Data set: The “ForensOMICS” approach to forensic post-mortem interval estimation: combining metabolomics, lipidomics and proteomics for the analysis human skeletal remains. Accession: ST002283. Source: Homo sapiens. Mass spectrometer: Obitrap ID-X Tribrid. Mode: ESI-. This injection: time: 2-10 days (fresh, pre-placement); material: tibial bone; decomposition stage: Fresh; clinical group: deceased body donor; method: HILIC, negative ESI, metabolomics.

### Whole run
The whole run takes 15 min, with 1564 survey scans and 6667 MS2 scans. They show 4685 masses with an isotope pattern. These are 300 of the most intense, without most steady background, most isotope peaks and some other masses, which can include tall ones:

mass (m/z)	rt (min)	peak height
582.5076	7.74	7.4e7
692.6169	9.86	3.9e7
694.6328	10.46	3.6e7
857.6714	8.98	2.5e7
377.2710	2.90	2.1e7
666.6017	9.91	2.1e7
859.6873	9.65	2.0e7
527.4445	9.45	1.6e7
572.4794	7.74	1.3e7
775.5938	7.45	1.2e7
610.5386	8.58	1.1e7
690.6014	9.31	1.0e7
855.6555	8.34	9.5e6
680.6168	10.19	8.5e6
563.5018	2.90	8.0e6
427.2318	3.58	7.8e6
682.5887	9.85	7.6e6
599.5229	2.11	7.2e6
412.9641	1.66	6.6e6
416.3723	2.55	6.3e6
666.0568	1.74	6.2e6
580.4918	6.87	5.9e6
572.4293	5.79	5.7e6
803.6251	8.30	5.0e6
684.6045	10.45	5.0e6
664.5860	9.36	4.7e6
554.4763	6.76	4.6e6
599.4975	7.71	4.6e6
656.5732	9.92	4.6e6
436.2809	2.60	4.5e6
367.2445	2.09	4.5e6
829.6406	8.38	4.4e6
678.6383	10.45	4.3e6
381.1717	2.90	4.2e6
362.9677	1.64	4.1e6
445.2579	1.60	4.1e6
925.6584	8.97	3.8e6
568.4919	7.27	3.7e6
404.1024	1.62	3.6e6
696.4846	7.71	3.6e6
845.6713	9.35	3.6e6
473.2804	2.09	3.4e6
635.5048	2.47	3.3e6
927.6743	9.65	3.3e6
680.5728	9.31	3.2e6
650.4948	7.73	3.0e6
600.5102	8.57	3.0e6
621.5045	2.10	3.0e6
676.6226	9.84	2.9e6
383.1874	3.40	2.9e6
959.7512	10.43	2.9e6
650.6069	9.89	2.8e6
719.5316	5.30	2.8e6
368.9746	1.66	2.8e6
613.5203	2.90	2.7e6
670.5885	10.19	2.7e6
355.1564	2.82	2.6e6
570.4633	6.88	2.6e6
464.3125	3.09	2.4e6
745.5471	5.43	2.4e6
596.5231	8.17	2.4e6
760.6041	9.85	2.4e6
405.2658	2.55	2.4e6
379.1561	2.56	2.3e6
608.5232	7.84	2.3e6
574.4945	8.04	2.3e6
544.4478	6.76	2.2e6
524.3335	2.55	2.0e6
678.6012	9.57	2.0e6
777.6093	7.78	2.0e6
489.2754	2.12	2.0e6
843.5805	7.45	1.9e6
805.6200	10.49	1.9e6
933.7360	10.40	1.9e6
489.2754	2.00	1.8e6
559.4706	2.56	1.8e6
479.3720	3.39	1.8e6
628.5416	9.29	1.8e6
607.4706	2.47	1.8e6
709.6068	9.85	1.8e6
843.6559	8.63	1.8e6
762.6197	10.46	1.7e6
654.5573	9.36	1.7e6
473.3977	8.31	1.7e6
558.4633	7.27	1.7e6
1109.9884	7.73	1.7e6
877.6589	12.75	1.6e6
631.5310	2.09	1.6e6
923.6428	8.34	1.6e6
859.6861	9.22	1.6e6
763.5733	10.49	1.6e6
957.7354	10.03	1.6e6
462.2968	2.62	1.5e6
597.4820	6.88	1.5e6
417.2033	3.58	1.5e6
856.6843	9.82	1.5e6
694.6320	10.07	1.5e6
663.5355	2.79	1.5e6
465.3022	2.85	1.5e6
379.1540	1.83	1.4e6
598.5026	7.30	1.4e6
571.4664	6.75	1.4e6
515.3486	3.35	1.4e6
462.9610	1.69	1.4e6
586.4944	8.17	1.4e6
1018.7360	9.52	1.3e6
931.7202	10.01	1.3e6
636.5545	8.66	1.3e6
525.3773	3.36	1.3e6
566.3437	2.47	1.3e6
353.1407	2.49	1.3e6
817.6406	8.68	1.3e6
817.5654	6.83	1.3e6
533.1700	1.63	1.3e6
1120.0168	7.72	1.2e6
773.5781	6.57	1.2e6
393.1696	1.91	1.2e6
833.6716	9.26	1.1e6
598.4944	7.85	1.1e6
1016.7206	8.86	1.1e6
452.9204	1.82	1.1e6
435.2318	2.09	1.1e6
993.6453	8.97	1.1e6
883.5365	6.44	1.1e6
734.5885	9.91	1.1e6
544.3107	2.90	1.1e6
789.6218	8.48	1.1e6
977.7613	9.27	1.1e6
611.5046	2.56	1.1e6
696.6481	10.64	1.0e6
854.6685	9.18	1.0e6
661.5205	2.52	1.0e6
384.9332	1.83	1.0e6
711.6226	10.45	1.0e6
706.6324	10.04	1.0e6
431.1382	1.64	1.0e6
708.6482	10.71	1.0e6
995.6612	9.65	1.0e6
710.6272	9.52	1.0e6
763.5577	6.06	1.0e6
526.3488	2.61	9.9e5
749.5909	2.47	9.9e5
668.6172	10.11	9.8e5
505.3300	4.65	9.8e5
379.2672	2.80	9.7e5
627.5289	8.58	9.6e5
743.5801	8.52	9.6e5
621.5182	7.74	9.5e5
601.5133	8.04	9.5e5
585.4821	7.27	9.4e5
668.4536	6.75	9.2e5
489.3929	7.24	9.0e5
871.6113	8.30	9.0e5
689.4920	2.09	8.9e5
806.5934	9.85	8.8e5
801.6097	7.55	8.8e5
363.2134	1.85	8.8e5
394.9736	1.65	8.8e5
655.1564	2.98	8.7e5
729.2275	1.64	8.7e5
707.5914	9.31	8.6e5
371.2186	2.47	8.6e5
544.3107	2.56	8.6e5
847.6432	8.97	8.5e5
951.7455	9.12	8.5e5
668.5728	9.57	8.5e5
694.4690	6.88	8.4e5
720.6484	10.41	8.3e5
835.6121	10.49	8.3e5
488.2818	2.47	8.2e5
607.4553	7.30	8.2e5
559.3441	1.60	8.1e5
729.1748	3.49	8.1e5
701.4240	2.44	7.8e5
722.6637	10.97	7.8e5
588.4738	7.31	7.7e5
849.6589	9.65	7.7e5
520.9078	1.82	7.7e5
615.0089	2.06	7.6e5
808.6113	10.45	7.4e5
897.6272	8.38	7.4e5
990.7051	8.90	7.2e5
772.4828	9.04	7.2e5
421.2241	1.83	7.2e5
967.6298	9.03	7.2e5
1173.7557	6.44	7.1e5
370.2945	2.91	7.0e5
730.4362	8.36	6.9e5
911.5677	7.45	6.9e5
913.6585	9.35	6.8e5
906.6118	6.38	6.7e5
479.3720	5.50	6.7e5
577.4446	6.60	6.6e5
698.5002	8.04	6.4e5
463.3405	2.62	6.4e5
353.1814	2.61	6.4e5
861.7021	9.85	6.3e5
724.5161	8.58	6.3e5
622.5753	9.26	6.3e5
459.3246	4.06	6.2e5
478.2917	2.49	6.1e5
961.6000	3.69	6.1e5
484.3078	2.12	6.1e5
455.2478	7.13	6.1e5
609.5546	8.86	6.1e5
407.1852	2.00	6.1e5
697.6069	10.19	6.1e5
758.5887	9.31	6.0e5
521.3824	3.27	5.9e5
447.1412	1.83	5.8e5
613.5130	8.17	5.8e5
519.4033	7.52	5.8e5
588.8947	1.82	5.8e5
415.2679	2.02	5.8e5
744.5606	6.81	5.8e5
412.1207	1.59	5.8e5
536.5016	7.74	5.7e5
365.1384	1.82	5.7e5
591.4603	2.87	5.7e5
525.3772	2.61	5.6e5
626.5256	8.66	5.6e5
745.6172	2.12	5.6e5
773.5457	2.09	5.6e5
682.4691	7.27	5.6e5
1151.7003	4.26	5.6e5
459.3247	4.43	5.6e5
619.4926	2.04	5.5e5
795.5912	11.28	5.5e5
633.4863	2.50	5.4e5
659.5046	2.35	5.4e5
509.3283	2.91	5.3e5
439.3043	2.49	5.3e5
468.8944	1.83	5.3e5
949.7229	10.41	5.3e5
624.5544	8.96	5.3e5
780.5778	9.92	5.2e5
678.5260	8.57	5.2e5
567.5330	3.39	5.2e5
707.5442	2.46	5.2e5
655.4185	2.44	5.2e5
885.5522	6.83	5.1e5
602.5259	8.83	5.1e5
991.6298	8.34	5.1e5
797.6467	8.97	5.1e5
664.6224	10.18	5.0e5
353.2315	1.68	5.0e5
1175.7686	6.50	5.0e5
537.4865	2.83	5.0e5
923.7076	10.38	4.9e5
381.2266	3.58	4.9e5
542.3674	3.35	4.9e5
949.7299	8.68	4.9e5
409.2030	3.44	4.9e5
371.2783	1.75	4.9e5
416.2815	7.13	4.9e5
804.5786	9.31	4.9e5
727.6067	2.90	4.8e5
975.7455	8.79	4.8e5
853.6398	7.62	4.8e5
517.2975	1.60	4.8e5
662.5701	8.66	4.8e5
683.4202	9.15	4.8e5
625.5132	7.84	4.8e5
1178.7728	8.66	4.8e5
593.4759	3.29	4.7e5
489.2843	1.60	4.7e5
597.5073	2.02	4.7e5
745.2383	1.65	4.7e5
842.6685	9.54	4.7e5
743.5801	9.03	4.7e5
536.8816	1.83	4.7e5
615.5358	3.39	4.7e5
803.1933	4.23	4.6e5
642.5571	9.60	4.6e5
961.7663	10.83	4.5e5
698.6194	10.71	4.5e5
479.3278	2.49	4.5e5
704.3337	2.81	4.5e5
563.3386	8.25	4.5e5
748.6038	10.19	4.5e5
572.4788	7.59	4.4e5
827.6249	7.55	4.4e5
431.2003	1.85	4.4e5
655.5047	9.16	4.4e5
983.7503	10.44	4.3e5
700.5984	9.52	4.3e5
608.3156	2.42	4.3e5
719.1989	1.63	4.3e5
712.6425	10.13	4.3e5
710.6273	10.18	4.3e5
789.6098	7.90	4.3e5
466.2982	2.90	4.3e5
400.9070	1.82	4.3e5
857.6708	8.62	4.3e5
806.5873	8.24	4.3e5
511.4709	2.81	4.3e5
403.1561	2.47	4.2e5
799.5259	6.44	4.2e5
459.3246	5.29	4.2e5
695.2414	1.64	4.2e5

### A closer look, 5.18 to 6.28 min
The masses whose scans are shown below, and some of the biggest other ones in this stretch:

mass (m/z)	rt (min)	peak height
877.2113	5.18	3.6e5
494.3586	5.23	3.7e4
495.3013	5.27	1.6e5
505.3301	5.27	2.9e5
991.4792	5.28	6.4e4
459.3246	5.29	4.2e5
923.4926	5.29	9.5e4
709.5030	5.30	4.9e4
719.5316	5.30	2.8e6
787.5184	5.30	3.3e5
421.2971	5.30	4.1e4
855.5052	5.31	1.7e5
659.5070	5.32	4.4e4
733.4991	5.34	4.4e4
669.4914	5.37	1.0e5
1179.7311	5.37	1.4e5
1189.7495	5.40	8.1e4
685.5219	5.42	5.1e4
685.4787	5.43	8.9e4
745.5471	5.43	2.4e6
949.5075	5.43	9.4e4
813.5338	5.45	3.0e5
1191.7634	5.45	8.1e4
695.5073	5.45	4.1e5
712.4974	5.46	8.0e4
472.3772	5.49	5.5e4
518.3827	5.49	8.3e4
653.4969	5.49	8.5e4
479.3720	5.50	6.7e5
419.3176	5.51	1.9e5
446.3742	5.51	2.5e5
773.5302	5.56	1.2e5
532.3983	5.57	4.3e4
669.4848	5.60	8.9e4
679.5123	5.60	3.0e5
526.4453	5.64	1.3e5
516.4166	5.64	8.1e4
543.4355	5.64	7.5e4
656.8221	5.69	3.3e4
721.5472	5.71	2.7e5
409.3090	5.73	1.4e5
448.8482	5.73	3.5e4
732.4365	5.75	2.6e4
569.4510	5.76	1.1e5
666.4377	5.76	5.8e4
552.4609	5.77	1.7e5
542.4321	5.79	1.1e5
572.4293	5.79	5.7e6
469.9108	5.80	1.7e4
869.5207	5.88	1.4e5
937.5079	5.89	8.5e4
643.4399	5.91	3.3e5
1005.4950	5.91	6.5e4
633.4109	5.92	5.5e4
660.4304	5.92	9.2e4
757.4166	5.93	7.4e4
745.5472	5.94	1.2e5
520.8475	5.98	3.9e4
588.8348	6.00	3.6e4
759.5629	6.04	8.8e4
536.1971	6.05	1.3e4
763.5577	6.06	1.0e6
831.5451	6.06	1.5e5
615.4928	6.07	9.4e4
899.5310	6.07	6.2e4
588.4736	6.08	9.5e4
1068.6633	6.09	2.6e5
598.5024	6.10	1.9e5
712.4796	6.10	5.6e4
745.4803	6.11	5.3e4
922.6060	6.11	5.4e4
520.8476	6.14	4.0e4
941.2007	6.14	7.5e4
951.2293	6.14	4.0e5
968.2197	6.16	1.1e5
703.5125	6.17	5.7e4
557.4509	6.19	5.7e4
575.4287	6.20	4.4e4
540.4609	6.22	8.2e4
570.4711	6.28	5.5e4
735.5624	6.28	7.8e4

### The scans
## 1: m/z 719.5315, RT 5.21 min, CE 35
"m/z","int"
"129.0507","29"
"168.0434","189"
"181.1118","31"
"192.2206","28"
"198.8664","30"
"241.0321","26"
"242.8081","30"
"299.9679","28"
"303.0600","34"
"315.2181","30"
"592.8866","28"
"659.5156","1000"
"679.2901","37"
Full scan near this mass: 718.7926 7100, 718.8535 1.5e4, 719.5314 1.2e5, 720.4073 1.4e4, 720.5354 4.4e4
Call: SM 32:1;O2, C37H75N2O6P, [M+HCOO]-; sphingomyelin by its class-specific fragments. Sum composition; the individual chains are not resolved.

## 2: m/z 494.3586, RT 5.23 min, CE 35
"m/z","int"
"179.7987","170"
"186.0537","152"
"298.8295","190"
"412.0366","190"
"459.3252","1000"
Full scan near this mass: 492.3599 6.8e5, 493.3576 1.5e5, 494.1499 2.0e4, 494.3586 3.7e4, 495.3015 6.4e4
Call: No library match. Candidate ion formulas, none certain: C25H53NO6P- 0.16.

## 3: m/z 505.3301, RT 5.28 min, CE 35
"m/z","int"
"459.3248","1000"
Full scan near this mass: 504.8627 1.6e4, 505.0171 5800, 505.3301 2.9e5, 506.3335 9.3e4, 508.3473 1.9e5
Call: Ion formula C33H45O4-; adduct and structure open.
Annotated peaks:
  459.3248: C32H43O2- (CH2O2 lost)

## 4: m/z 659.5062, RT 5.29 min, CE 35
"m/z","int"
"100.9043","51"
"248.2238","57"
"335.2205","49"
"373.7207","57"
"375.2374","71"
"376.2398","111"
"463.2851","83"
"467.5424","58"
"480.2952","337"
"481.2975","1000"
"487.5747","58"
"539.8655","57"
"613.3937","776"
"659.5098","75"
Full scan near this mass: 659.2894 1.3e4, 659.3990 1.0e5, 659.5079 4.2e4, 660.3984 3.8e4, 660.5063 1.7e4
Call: Tentative composition C36H72N2O6P-. Some main peaks are unassigned, so the spectrum may be mixed. The spectrum may be mixed.

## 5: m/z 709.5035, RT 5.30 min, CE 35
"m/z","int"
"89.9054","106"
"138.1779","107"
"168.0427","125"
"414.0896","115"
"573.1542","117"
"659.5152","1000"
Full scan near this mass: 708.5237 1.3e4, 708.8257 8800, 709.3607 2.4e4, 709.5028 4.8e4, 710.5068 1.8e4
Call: Appears at about the same time as scan 1, and together they fit one molecule, C37H75N2O6P, as [M+HCOO]- there and [M+Cl]- here. Without that clue: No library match. Candidate ion formulas, none certain: C37H75ClN2O6P- 0.11.

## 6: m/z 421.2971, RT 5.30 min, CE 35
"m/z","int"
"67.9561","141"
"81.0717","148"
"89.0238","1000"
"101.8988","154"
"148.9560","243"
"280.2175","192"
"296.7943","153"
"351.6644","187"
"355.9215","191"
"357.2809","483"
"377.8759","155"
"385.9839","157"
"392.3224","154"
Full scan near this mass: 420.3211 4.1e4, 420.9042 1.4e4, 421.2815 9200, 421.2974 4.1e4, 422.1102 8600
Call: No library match. Candidate ion formulas, none certain: C25H41O5- 0.18; C22H45O5S- 0.15. Mass differences fit CH2O2 + H2O to 357.2809.

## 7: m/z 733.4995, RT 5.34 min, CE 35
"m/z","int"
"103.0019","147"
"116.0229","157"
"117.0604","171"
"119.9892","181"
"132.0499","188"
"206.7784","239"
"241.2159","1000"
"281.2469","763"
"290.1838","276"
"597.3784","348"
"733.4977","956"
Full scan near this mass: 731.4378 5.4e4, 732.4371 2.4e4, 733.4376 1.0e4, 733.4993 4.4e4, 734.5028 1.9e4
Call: Tentative composition C39H74O10P-.
Annotated peaks:
  103.0019: C3H3O4-
  241.2159: C15H29O2-
  281.2469: C18H33O2-
  597.3784: C29H58O10P-
  733.4977: precursor

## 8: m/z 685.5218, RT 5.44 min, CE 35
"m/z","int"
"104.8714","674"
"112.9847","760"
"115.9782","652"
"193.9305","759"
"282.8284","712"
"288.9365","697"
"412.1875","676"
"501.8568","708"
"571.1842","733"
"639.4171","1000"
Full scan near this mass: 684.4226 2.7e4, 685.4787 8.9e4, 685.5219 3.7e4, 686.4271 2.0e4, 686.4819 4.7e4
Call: Reads as inorganic or metal-containing ion. The spectrum may be mixed.

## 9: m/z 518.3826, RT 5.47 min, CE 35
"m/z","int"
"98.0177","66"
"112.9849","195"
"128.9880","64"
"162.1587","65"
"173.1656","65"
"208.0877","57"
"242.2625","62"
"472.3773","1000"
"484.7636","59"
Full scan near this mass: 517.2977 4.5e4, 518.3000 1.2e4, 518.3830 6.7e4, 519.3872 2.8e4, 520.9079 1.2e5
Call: Tentative composition C31H52NO5-. This scan alone may not settle the call.
Annotated peaks:
  472.3773: C30H50NO3- (CH2O2 lost)

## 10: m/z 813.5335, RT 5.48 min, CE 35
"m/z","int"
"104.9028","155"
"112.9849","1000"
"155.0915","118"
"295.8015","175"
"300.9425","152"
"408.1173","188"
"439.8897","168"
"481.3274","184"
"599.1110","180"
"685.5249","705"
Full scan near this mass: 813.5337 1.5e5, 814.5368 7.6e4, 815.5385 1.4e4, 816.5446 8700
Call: Ion formula C41H79N2NaO10P-; adduct and structure open. Another ion of the same compound would help confirm this.
Annotated peaks:
  112.9849: C2H2NaO4-

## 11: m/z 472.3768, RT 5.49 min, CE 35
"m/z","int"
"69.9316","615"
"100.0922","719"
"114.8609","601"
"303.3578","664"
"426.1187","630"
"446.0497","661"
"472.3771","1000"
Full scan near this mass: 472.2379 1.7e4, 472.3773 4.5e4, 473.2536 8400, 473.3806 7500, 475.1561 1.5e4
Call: Comes out with scan 9, which has this ion among its fragments, so it may be a piece broken off in the ion source. Going by this scan only: Tentative composition C30H50NO3-. Another ion of the same compound would help confirm this. Some main peaks are unassigned, so the spectrum may be mixed.

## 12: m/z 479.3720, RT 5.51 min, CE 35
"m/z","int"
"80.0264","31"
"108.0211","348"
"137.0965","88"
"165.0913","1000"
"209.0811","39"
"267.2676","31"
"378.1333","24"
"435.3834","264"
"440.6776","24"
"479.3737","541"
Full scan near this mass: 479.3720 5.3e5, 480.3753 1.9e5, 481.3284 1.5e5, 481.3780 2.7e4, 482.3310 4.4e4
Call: Ion C29H51O5-, likely [M-H]- of C29H52O5; structure open.
Annotated peaks:
  137.0965: C9H13O-
  165.0913: C10H13O2-
  435.3834: C28H51O3- (CO2 lost)
  479.3737: precursor

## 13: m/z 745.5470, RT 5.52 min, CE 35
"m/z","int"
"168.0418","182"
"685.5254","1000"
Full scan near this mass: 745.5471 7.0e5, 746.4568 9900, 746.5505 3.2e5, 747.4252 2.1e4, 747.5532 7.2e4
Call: Lipid SM 34:2;O2 (C39H77N2O6P, [M+HCOO]-); chains and positions are not fixed.
Annotated peaks:
  168.0418: C4H11NO4P-
  685.5254: C38H74N2O6P- (C2H4O2 lost)

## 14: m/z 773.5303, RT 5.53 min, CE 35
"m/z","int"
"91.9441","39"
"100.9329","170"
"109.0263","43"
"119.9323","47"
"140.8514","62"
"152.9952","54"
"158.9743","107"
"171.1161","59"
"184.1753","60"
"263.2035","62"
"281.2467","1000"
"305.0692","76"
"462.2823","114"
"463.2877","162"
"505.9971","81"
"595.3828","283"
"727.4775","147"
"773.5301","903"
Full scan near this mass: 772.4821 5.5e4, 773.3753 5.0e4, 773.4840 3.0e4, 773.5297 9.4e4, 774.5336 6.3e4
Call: Lipid: PG 18:1_18:1 (C42H79O10P, [M-H]-).
Annotated peaks:
  152.9952: C3H6O5P-
  171.1161: C13H15-
  281.2467: C18H33O2-
  773.5301: precursor

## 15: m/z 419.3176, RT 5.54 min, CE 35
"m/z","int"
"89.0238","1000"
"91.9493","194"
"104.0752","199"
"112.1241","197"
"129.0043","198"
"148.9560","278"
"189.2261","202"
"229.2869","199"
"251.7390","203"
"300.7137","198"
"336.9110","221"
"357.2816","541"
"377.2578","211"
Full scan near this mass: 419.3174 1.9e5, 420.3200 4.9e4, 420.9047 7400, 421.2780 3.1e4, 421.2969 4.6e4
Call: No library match. Candidate ion formulas, none certain: C26H43O4- 0.20.

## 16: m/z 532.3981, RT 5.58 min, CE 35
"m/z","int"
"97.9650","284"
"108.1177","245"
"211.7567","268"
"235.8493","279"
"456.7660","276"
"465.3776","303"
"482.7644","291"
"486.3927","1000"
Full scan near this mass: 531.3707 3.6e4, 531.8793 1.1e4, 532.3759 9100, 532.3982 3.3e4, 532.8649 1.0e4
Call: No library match. Candidate ion formulas, none certain: C32H54NO5- 0.23. Mass differences fit CH2O2 to 486.3927. The spectrum may be mixed.

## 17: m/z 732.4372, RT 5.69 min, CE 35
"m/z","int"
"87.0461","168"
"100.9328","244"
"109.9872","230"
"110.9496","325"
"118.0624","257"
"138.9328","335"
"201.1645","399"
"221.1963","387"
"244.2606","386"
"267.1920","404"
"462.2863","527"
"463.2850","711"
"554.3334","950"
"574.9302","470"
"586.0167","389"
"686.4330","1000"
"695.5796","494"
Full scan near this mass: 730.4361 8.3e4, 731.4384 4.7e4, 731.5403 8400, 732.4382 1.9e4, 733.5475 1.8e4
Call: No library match. No formula scored well. Mass differences fit CH2O2 to 686.4330.

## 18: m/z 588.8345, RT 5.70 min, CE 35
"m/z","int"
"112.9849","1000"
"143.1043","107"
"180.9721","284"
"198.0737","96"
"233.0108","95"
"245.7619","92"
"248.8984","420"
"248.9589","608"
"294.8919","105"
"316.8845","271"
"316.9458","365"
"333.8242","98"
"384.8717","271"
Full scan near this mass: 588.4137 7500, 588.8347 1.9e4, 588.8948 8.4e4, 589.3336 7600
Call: Reads as inorganic or metal-containing ion. The spectrum may be mixed.

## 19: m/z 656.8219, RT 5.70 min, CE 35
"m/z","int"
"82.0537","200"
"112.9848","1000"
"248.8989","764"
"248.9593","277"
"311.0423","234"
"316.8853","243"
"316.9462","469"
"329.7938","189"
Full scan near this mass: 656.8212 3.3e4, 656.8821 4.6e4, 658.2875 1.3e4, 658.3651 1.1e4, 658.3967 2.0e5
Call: Reads as inorganic or metal-containing ion. The spectrum may be mixed.

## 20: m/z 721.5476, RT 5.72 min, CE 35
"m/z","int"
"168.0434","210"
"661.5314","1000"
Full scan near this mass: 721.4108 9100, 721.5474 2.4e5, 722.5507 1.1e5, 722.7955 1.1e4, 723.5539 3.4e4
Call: Level 3: SM 32:0;O2 | C37H77N2O6P | [M+HCOO]-.

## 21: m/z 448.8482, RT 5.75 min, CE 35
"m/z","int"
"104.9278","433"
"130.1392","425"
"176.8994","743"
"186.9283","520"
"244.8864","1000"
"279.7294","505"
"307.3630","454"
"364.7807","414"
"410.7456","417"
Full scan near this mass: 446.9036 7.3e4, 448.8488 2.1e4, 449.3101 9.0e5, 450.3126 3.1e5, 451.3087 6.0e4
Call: Reads as inorganic or metal-containing ion. The spectrum may be mixed.

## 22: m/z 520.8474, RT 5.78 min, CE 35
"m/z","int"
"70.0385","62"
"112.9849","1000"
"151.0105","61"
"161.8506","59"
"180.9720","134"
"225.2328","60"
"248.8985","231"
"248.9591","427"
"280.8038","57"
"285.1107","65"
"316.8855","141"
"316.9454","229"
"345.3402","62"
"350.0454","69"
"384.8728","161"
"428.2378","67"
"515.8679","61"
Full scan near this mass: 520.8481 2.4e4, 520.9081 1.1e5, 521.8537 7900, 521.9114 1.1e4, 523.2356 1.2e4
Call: Reads as inorganic or metal-containing ion. The spectrum may be mixed.

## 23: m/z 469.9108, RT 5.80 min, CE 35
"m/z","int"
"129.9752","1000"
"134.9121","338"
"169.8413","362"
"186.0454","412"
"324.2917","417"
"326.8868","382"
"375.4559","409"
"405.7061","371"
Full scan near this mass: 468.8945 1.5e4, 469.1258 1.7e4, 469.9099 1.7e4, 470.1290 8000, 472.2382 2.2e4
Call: Reads as inorganic or metal-containing ion.

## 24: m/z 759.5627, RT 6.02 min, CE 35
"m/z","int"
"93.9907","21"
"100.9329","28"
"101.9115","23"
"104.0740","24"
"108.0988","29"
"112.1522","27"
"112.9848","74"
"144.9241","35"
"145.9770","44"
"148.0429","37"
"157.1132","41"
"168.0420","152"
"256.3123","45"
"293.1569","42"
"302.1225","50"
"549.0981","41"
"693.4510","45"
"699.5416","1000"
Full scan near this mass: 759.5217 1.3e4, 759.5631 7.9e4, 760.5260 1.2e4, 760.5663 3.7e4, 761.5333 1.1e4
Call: sphingomyelin; SM 35:2;O2; C40H79N2O6P; [M+HCOO]-.
Annotated peaks:
  168.0420: C4H11NO4P-
  699.5416: C39H76N2O6P- (C2H4O2 lost)

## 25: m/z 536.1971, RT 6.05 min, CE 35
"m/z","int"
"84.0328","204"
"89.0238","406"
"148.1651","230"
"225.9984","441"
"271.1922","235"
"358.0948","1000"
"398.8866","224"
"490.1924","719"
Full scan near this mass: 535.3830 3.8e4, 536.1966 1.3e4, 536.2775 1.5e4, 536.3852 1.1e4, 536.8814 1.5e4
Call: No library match. Candidate ion formulas, none certain: C22H34NO14- 0.85. Assuming C22H34NO14-: peaks explained: 490.1924 C21H32NO12-, 358.0948 C11H20NO12-, 271.1922 C15H27O4-, 89.0238 C3H5O3-. Mass differences fit CH2O2 to 490.1924. The spectrum may be mixed.

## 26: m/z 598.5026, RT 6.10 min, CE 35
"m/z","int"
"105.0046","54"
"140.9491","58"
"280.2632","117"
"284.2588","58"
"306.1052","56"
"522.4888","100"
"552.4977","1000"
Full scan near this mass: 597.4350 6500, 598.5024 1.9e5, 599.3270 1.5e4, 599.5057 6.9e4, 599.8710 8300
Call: Ion formula C35H68NO6-; adduct and structure open.
Annotated peaks:
  280.2632: C18H34NO-
  284.2588: C17H34NO2-
  522.4888: C33H64NO3- (C2H4O3 lost)
  552.4977: C34H66NO4- (CH2O2 lost)

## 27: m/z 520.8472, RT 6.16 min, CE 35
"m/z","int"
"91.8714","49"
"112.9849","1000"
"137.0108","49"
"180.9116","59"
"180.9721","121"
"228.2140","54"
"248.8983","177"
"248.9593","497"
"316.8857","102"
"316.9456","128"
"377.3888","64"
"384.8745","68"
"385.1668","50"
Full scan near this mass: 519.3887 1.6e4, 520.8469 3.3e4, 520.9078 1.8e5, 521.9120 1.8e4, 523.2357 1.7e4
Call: Reads as inorganic or metal-containing ion. The spectrum may be mixed.

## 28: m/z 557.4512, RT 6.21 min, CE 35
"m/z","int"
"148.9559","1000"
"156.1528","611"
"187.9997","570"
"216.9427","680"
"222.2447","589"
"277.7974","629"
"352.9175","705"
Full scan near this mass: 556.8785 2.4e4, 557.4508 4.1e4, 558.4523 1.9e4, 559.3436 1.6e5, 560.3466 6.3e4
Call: Ion formula C36H61O4-; adduct and structure open. This scan alone may not settle the call. Some main peaks are unassigned, so the spectrum may be mixed.

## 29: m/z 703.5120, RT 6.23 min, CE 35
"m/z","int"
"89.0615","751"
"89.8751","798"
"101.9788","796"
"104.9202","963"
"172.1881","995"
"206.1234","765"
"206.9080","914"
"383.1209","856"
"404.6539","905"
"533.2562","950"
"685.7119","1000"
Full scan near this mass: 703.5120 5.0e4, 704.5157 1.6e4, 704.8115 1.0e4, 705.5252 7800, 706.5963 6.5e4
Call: Ion formula C40H72NaO8-; adduct and structure open. Another ion of the same compound would help confirm this. Some main peaks are unassigned, so the spectrum may be mixed.

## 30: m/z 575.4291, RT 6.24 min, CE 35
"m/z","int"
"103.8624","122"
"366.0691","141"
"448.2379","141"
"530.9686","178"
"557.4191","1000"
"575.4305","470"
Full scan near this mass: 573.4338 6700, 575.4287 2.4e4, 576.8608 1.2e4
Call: Tentative composition C35H59O6-.
Annotated peaks:
  557.4191: C35H57O5- (H2O lost)
  575.4305: precursor

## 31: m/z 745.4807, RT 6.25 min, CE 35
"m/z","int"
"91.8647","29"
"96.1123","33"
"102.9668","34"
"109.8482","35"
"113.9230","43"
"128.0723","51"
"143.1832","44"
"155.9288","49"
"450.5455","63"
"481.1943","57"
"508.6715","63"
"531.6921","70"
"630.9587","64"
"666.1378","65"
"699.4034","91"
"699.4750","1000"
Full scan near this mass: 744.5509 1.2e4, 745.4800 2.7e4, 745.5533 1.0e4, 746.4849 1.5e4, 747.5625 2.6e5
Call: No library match. No formula scored well. Mass differences fit CH2O2 to 699.4750.

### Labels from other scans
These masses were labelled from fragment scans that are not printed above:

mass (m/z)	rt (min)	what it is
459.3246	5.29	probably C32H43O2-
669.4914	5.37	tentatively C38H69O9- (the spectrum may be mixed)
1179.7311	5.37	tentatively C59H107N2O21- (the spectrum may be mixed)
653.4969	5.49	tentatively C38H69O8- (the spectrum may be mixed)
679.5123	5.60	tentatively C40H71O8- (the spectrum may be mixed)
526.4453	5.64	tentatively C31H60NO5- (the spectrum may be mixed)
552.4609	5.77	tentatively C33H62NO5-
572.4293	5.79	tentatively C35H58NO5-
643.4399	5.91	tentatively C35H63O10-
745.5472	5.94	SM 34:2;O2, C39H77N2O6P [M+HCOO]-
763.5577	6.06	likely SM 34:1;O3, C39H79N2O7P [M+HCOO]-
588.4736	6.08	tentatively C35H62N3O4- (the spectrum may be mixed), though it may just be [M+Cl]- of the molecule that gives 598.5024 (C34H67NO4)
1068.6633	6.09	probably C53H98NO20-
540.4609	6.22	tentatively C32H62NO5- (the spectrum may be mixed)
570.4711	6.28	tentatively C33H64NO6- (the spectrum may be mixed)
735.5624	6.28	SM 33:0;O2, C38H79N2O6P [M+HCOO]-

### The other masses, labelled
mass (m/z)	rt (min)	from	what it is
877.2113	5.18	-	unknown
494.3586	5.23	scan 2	unknown
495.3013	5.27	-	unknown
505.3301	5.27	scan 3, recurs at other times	C33H45O4- (perhaps background, or a peak's tail)
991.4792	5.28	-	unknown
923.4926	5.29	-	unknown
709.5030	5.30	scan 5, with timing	probably [M+Cl]- of the molecule that gives 719.5316 (SM 32:1;O2)
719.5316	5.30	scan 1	SM 32:1;O2, C37H75N2O6P [M+HCOO]-
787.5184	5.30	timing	probably [M+HCOO+HCOONa]- of the molecule that gives 719.5316 (SM 32:1;O2)
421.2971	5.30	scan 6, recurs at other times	unknown (perhaps background, or a peak's tail)
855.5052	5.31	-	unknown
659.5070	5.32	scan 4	tentatively C36H72N2O6P- (the spectrum may be mixed)
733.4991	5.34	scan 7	tentatively C39H74O10P-
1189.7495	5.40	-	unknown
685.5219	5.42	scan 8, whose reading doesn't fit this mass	unknown
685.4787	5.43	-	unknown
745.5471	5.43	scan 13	SM 34:2;O2, C39H77N2O6P [M+HCOO]-
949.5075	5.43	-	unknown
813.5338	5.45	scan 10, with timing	probably [M+HCOO+HCOONa]- of the molecule that gives 745.5471 (SM 34:2;O2)
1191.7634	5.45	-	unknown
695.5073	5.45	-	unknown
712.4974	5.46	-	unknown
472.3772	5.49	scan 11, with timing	C30H50NO3-, probably an in-source fragment of the molecule that gives 518.3827 (tentatively C31H52NO5-)
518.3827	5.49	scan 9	tentatively C31H52NO5-
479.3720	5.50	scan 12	probably C29H52O5 [M-H]-
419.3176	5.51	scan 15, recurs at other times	unknown (perhaps background, or a peak's tail)
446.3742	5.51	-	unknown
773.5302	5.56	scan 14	PG 18:1_18:1 or its isomer BMP, C42H79O10P [M-H]-
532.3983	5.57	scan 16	unknown
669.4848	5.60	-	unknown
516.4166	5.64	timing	probably [M+Cl]- of the molecule that gives 526.4453 (tentatively C30H59NO3)
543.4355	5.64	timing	probably [M+NO3]- of the molecule that gives 526.4453 (tentatively C30H59NO3)
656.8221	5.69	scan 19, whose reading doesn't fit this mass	unknown
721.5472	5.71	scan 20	SM 32:0;O2, C37H77N2O6P [M+HCOO]-
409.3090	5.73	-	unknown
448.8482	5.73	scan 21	probably an inorganic or metal-containing ion
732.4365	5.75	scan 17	unknown
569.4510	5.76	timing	probably [M+NO3]- of the molecule that gives 552.4609 (tentatively C32H61NO3)
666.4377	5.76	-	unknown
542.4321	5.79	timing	probably [M+Cl]- of the molecule that gives 552.4609 (tentatively C32H61NO3)
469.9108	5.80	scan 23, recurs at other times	probably an inorganic or metal-containing ion (perhaps background, or a peak's tail)
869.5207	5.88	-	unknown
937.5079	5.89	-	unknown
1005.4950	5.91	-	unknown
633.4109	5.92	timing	probably [M+Cl]- of the molecule that gives 643.4399 (tentatively C34H62O8)
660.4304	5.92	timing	probably [M+NO3]- of the molecule that gives 643.4399 (tentatively C34H62O8)
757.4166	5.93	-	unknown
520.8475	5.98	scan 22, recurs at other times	probably an inorganic or metal-containing ion (perhaps background, or a peak's tail)
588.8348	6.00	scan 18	probably an inorganic or metal-containing ion
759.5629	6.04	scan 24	SM 35:2;O2, C40H79N2O6P [M+HCOO]-
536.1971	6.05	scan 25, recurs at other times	unknown (perhaps background, or a peak's tail)
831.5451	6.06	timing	probably [M+HCOO+HCOONa]- of the molecule that gives 763.5577 (likely SM 34:1;O3)
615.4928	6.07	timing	probably [M+NO3]- of the molecule that gives 598.5024 (C34H67NO4)
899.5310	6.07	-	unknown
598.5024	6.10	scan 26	C35H68NO6-, which with 615.4928 fits [M+HCOO]- of C34H67NO4
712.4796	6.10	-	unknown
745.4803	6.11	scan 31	unknown
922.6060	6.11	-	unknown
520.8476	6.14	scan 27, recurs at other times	probably an inorganic or metal-containing ion (perhaps background, or a peak's tail)
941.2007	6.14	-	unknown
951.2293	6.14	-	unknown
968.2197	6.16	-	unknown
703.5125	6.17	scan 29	probably C40H72NaO8- (the spectrum may be mixed)
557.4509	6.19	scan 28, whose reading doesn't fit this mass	unknown
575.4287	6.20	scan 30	tentatively C35H59O6-

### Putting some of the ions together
- At 5.30 min, 3 masses probably come from one molecule, SM 32:1;O2 (C37H75N2O6P): 719.5316 [M+HCOO]-, 709.5030 [M+Cl]- and 787.5184 [M+HCOO+HCOONa]-.
- At 5.43 min, 2 masses probably come from one molecule, SM 34:2;O2 (C39H77N2O6P): 745.5471 [M+HCOO]- and 813.5338 [M+HCOO+HCOONa]-.
- At 5.64 min, 3 masses probably come from one molecule, C30H59NO3: 526.4453 [M+HCOO]-, 516.4166 [M+Cl]- and 543.4355 [M+NO3]-.
- At 5.77 min, 3 masses probably come from one molecule, C32H61NO3: 552.4609 [M+HCOO]-, 542.4321 [M+Cl]- and 569.4510 [M+NO3]-.
- At 5.91 min, 3 masses probably come from one molecule, C34H62O8: 643.4399 [M+HCOO]-, 633.4109 [M+Cl]- and 660.4304 [M+NO3]-.
- At 6.06 min, 2 masses probably come from one molecule, likely SM 34:1;O3 (C39H79N2O7P): 763.5577 [M+HCOO]- and 831.5451 [M+HCOO+HCOONa]-.
- At 6.10 min, 2 masses probably come from one molecule, C34H67NO4: 598.5024 [M+HCOO]- and 615.4928 [M+NO3]-.